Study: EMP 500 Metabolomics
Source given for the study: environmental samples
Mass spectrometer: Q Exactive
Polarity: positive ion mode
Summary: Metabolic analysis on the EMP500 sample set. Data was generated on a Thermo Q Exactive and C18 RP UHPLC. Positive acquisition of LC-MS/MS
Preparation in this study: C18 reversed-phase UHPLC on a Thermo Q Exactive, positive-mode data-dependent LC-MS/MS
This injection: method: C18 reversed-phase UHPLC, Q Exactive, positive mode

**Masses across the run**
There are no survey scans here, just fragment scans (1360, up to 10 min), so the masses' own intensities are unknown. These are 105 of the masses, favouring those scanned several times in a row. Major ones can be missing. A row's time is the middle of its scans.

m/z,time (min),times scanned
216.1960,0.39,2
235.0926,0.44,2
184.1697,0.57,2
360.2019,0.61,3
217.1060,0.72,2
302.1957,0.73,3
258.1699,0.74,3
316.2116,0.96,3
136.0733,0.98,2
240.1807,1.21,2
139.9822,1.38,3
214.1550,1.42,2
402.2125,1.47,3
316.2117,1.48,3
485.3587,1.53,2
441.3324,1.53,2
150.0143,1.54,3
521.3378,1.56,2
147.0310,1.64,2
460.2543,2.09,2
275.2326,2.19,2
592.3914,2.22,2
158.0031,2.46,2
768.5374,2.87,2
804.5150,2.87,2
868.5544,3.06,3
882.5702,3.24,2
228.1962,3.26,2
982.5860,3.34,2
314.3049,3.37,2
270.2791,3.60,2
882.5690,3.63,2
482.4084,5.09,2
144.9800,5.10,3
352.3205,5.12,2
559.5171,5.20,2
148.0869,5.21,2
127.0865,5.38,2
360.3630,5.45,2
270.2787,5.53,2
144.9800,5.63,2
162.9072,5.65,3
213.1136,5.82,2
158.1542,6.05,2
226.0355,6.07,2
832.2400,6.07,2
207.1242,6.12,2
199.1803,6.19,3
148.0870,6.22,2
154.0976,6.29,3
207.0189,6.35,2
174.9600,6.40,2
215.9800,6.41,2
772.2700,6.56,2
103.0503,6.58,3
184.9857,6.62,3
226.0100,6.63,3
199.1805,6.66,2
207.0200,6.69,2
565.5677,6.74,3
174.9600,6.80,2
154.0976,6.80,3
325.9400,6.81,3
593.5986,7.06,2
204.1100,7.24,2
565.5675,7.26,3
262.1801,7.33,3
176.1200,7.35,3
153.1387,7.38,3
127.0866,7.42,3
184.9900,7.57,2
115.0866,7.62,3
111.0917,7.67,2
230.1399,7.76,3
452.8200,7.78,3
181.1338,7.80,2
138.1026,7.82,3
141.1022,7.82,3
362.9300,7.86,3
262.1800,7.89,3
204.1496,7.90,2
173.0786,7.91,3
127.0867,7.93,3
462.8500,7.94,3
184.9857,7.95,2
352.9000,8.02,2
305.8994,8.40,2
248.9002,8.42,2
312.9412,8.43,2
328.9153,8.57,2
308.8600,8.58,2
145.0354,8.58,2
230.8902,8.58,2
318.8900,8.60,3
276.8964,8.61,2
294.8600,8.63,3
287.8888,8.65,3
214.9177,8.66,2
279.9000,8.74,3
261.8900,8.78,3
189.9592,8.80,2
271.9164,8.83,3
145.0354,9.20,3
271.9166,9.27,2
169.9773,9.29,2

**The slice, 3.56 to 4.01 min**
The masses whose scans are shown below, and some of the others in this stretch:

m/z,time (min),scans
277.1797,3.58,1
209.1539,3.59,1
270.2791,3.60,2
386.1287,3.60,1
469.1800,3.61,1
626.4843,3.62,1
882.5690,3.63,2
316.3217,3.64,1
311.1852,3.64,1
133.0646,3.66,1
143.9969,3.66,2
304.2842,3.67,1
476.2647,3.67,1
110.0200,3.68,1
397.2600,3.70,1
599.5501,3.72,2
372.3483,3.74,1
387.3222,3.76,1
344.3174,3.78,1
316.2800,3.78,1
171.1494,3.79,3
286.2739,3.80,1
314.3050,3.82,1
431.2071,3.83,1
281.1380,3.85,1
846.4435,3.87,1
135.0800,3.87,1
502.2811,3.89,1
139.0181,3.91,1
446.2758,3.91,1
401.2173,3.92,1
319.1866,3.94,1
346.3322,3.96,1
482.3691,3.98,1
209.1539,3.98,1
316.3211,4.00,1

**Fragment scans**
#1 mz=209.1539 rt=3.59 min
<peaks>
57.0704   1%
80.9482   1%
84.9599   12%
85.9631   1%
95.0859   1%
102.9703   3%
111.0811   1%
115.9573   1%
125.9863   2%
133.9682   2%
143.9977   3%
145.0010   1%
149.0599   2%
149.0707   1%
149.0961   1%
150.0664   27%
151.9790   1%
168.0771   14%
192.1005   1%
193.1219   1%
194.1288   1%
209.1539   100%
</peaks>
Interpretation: Composition C13H21O2+; not identified further. A better scan would help confirm this.

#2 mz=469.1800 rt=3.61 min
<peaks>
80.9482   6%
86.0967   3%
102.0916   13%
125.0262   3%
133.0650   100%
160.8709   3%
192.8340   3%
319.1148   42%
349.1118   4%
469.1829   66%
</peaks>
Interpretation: Best ion formula, uncertain: C24H30NaO8+.
Peak assignments:
m/z 133.0650 C9H9O+
m/z 319.1148 C15H20NaO6+
m/z 469.1829 C24H30NaO8+ (precursor)

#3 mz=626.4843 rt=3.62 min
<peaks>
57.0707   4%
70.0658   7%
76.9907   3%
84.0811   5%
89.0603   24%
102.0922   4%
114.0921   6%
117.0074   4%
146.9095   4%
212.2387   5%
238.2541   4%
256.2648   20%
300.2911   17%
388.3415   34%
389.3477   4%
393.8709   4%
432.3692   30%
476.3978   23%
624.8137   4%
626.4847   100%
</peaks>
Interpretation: Tentative formulas, best first: C32H68NO10+, score 0.52. If C32H68NO10+: assigned product ions: 476.3978 C26H54NO6+, 432.3692 C24H50NO5+, 388.3415 C22H46NO4+, 300.2911 C18H38NO2+, 256.2648 C16H34NO+, 238.2541 C16H32N+, 212.2387 C14H30N+, 89.0603 C4H9O2+, 57.0707 C4H9+. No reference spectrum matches.

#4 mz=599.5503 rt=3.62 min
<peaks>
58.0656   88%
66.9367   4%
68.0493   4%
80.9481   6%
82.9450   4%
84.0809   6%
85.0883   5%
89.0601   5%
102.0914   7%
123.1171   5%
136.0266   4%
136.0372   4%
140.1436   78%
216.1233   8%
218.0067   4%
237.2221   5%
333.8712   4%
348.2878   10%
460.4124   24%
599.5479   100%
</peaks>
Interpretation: Best ion formula, uncertain: C35H67N8+.
Peak assignments:
m/z 58.0656 C3H8N+
m/z 68.0493 C4H6N+
m/z 84.0809 C5H10N+
m/z 123.1171 C9H15+
m/z 140.1436 C9H18N+
m/z 348.2878 C18H34N7+
m/z 460.4124 C26H50N7+
m/z 599.5479 C35H67N8+ (precursor)
Structure candidates for C35H66N8 [M+H]+, most likely first:
CC(C)(C)CC(C)(C)Nc1nc2nc(n1)N(C1CC(C)(C)NC(C)(C)C1)CCCCCCN2C1CC(C)(C)NC(C)(C)C1 16%
Cc1nc(NC2CCCCC2)nc(N(CCCCCCN(C)C2CC(C)(C)NC(C)(C)C2)C2CC(C)(C)NC(C)(C)C2)n1 10%
none of these 74%

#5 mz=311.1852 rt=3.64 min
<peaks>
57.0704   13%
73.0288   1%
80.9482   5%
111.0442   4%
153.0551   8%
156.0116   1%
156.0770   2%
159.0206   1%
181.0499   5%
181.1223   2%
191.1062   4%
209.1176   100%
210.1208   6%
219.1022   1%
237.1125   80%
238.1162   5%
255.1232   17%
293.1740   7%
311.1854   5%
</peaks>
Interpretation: Likely formula C17H26O5 ([M+H]+, ion C17H27O5+).
Peak assignments:
m/z 57.0704 C4H9+
m/z 111.0442 C6H7O2+
m/z 153.0551 C8H9O3+
m/z 181.0499 C9H9O4+
m/z 209.1176 C12H17O3+
m/z 237.1125 C13H17O4+ loss of C4H10O
m/z 255.1232 C13H19O5+ loss of C4H8
m/z 293.1740 C17H25O4+ loss of H2O
m/z 311.1854 C17H27O5+ (precursor)

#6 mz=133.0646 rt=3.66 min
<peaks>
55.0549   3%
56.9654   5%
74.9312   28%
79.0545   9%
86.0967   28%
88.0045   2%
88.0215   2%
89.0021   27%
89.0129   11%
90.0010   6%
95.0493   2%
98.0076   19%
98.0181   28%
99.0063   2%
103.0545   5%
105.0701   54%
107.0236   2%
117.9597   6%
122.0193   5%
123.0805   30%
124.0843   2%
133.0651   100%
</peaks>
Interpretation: Neutral losses: CO to 105.0701. Fragments with one fitting formula: 105.0701 C8H9+, 103.0545 C8H7+, 86.0967 C5H12N+, 79.0545 C6H7+. Possible markers: 86.0967 (leucine or isoleucine immonium). No formula scored well. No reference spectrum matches.

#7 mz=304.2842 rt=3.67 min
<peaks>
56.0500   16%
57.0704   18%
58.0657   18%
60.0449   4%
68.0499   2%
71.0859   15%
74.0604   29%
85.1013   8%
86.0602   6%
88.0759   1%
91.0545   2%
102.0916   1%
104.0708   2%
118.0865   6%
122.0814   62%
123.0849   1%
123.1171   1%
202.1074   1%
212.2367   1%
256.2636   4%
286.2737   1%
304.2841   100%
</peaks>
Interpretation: Tentatively N,N-bis(2-hydroxyethyl)tridecan-1-amine oxide, CCCCCCCCCCCCC[N+]([O-])(CCO)CCO or a related isomer (C17H37NO3, [M+H]+).
Peak assignments:
m/z 56.0500 C3H6N+
m/z 57.0704 C4H9+
m/z 58.0657 C3H8N+
m/z 60.0449 C2H6NO+
m/z 71.0859 C5H11+
m/z 74.0604 C3H8NO+
m/z 85.1013 C6H13+
m/z 86.0602 C4H8NO+
m/z 118.0865 C5H12NO2+
m/z 122.0814 C4H12NO3+
m/z 256.2636 C16H34NO+ loss of CH4O2
m/z 304.2841 C17H38NO3+ (precursor)

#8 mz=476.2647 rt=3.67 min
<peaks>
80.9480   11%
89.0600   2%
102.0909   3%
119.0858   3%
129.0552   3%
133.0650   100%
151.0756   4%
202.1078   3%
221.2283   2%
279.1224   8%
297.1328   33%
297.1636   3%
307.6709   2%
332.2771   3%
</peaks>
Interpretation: Best ion formula, uncertain: C26H38NO7+.
Peak assignments:
m/z 133.0650 C9H9O+
m/z 279.1224 C15H19O5+
m/z 297.1328 C15H21O6+

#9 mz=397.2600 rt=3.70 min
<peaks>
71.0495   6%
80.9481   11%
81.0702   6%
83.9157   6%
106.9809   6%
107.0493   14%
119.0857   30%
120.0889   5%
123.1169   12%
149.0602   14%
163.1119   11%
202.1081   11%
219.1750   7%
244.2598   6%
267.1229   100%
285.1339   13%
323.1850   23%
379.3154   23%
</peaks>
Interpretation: Tentatively CC(C)(C)c1cc(CCC(=O)OCC(CO)(CO)CO)cc(C(C)(C)C)c1O (C22H36O6, [M+H]+).
Peak assignments:
m/z 71.0495 C4H7O+
m/z 81.0702 C6H9+
m/z 107.0493 C7H7O+
m/z 119.0857 C9H11+
m/z 123.1169 C9H15+
m/z 149.0602 C9H9O2+
m/z 163.1119 C11H15O+
m/z 219.1750 C15H23O+
m/z 267.1229 C14H19O5+
m/z 285.1339 C14H21O6+
m/z 323.1850 C18H27O5+ loss of C4H10O
Structure candidates for C22H36O6 [M+H]+, most likely first:
CC(C)(C)c1cc(CCC(=O)OCC(CO)(CO)CO)cc(C(C)(C)C)c1O 65%
CC(C)(C)c1cc(CCC(=O)C(O)C(CO)(CO)CO)cc(C(C)(C)C)c1O 3%
none of these 32%

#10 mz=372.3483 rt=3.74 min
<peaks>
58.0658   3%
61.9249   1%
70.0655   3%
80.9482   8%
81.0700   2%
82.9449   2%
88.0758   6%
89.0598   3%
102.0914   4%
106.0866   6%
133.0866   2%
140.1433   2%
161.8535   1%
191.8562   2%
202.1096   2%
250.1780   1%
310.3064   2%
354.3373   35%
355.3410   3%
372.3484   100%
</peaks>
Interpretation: Likely formula C22H45NO3 ([M+H]+, ion C22H46NO3+).
Peak assignments:
m/z 58.0658 C3H8N+
m/z 70.0655 C4H8N+
m/z 81.0700 C6H9+
m/z 88.0758 C4H10NO+
m/z 102.0914 C5H12NO+
m/z 106.0866 C4H12NO2+
m/z 140.1433 C9H18N+
m/z 354.3373 C22H44NO2+ loss of H2O
m/z 372.3484 C22H46NO3+ (precursor)

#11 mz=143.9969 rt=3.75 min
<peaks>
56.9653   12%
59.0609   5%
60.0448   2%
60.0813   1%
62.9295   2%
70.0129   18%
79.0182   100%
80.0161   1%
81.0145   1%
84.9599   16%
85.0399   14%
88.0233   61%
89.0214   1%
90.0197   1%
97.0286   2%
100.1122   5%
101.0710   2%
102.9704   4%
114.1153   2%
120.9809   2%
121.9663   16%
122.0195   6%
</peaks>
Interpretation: Fragments with one fitting formula: 79.0182 C5H3O+. No formula scored well. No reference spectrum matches.

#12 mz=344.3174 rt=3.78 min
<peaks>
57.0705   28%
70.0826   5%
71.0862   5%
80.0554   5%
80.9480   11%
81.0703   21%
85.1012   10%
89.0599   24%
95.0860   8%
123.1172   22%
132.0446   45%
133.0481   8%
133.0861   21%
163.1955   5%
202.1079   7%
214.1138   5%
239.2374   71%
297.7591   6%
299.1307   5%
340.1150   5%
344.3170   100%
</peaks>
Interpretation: Best ion formula, uncertain: C20H42NO3+. A better scan would help confirm this.
Peak assignments:
m/z 57.0705 C4H9+
m/z 71.0862 C5H11+
m/z 81.0703 C6H9+
m/z 85.1012 C6H13+
m/z 95.0860 C7H11+
m/z 123.1172 C9H15+
m/z 239.2374 C16H31O+
m/z 344.3170 C20H42NO3+ (precursor)

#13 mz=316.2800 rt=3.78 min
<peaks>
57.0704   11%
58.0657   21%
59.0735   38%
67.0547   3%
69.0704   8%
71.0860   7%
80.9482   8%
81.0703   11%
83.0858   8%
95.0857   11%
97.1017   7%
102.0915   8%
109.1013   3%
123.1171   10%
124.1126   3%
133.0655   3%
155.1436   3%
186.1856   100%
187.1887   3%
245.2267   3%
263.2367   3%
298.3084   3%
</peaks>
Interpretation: Fragments with one fitting formula: 102.0915 C5H12NO+, 97.1017 C7H13+, 95.0857 C7H11+, 83.0858 C6H11+, 81.0703 C6H9+, 71.0860 C5H11+, 69.0704 C5H9+, 58.0657 C3H8N+, 57.0704 C4H9+. No formula scored well. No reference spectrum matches.

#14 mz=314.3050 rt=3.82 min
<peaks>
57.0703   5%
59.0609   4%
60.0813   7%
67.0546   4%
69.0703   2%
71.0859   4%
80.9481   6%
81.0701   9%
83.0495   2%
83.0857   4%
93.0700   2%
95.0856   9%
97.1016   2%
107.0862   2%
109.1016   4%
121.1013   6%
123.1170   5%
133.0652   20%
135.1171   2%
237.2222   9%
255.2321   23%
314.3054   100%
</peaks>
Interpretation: Best ion formula, uncertain: C19H40NO2+.
Peak assignments:
m/z 57.0703 C4H9+
m/z 60.0813 C3H10N+
m/z 67.0546 C5H7+
m/z 69.0703 C5H9+
m/z 71.0859 C5H11+
m/z 81.0701 C6H9+
m/z 83.0495 C5H7O+
m/z 83.0857 C6H11+
m/z 93.0700 C7H9+
m/z 95.0856 C7H11+
m/z 97.1016 C7H13+
m/z 107.0862 C8H11+
m/z 109.1016 C8H13+
m/z 121.1013 C9H13+
m/z 123.1170 C9H15+
m/z 135.1171 C10H15+
m/z 237.2222 C16H29O+
m/z 255.2321 C16H31O2+ loss of C3H9N
m/z 314.3054 C19H40NO2+ (precursor)
Structure candidates for C19H40NO2 [M]+, most likely first:
trimethyl(2-tetradecanoyloxyethyl)azanium, CCCCCCCCCCCCCC(=O)OCC[N+](C)(C)C 10%
none of these 90%

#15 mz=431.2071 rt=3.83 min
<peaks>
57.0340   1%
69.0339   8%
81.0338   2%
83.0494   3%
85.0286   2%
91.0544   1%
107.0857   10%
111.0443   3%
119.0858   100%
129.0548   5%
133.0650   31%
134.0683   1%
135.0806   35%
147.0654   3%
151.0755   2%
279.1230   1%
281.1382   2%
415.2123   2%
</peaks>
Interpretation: Best ion formula, uncertain: C24H31O7+.
Peak assignments:
m/z 69.0339 C4H5O+
m/z 107.0857 C8H11+
m/z 119.0858 C9H11+
m/z 129.0548 C6H9O3+
m/z 133.0650 C9H9O+
m/z 135.0806 C9H11O+

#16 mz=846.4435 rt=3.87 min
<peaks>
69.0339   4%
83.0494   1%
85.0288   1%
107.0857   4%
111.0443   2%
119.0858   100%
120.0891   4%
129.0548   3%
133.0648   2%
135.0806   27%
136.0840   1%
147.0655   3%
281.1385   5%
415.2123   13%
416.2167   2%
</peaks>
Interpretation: Best ion formula, uncertain: C48H64NO12+. Another ion of the same compound would help confirm this.
Peak assignments:
m/z 107.0857 C8H11+
m/z 119.0858 C9H11+
m/z 135.0806 C9H11O+
m/z 281.1385 C15H21O5+
m/z 415.2123 C24H31O6+

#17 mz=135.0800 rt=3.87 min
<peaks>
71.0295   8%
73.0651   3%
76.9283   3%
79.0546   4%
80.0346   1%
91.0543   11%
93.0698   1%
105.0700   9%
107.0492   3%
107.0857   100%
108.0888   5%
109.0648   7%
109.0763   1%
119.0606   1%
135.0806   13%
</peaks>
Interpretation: Likely formula C9H10O ([M+H]+, ion C9H11O+). Likely class: Benzene and substituted derivatives.
Peak assignments:
m/z 91.0543 C7H7+ loss of C2H4O
m/z 105.0700 C8H9+ loss of CH2O
m/z 107.0857 C8H11+ loss of CO
m/z 109.0648 C7H9O+ loss of C2H2
m/z 135.0806 C9H11O+ (precursor)
Structure candidates for C9H10O [M+H]+, most likely first:
3,4-Dimethylbenzaldehyde, Cc1ccc(C=O)cc1C 15%
2,4-Dimethylbenzaldehyde, Cc1ccc(C=O)c(C)c1 7%
3,5-Dimethylbenzaldehyde, Cc1cc(C)cc(C=O)c1 4%
none of these 74%

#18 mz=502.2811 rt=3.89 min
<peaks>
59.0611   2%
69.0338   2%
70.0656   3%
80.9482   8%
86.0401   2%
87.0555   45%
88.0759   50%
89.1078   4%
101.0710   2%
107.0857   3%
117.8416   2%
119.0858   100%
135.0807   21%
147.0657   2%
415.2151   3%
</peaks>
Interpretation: Fragments with one fitting formula: 135.0807 C9H11O+, 119.0858 C9H11+, 88.0759 C4H10NO+, 87.0555 C3H7N2O+. No formula scored well. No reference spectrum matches.

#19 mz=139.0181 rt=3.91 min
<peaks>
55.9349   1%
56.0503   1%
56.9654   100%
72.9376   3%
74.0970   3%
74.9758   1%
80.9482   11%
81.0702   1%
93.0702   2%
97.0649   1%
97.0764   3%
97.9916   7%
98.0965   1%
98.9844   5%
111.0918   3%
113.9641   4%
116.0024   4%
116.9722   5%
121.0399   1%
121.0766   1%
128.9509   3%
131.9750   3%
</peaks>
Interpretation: Likely inorganic or metal-containing ion.

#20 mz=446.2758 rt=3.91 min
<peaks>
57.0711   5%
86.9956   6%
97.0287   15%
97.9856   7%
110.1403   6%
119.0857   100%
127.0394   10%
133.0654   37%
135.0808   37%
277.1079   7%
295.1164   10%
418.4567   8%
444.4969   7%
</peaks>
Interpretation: Best ion formula, uncertain: C22H40NO8+. Another ion of the same compound would help confirm this.
Peak assignments:
m/z 97.0287 C5H5O2+
m/z 119.0857 C9H11+
m/z 127.0394 C6H7O3+
m/z 133.0654 C9H9O+
m/z 135.0808 C9H11O+

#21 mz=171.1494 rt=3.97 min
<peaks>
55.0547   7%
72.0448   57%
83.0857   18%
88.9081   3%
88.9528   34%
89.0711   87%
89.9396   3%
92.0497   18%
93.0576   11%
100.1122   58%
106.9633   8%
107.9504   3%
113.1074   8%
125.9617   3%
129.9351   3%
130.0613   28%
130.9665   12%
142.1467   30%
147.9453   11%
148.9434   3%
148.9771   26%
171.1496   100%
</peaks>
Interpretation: Likely formula C9H18N2O ([M+H]+, ion C9H19N2O+).
Peak assignments:
m/z 55.0547 C4H7+
m/z 72.0448 C3H6NO+ loss of C6H13N
m/z 83.0857 C6H11+ loss of C3H8N2O
m/z 89.0711 C3H9N2O+ loss of C6H10
m/z 92.0497 C6H6N+
m/z 93.0576 C6H7N+•
m/z 100.1122 C6H14N+ loss of C3H5NO
m/z 113.1074 C6H13N2+ loss of C3H6O
m/z 171.1496 C9H19N2O+ (precursor)
Structure candidates for C9H18N2O [M+H]+, most likely first:
3-Cyclohexyl-1,1-dimethylurea, CN(C)C(=O)NC1CCCCC1 32%
1-Cyclohexyl-3-ethylurea, CCNC(=O)NC1CCCCC1 4%
none of these 64%

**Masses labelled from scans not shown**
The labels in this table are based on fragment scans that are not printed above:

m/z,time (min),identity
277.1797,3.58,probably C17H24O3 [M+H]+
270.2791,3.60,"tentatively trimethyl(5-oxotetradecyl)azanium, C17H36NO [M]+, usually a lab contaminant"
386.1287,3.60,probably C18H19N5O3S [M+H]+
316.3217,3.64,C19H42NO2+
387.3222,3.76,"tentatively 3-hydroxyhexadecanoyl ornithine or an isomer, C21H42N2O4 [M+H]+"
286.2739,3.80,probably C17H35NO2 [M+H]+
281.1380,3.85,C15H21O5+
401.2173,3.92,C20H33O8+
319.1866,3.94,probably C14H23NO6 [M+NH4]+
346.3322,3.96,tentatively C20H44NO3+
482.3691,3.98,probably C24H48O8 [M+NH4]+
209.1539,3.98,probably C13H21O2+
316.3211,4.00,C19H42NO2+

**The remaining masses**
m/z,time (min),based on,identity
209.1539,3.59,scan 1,probably C13H21O2+
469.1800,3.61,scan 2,tentatively C24H30NaO8+
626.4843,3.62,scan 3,no label
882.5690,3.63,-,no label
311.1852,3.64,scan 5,probably C17H26O5 [M+H]+
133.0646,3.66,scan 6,no label
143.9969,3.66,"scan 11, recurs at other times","no label (perhaps background, or a peak's tail)"
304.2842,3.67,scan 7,"tentatively N,N-bis(2-hydroxyethyl)tridecan-1-amine oxide or an isomer, C17H37NO3 [M+H]+, usually a lab contaminant"
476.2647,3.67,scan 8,tentatively C26H38NO7+
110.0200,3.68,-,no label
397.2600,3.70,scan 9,"tentatively CC(C)(C)c1cc(CCC(=O)OCC(CO)(CO)CO)cc(C(C)(C)C)c1O, C22H36O6 [M+H]+, usually a lab contaminant"
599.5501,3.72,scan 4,tentatively C35H67N8+
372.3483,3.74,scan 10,probably C22H45NO3 [M+H]+
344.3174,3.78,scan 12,tentatively C20H42NO3+
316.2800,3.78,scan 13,no label
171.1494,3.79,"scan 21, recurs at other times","probably C9H18N2O [M+H]+ (perhaps background, or a peak's tail)"
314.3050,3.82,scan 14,tentatively C19H40NO2+
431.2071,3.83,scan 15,tentatively C24H31O7+
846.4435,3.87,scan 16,tentatively C48H64NO12+
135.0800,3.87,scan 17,probably C9H10O [M+H]+
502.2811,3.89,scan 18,no label
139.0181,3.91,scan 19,probably an inorganic or metal-containing ion
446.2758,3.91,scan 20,tentatively C22H40NO8+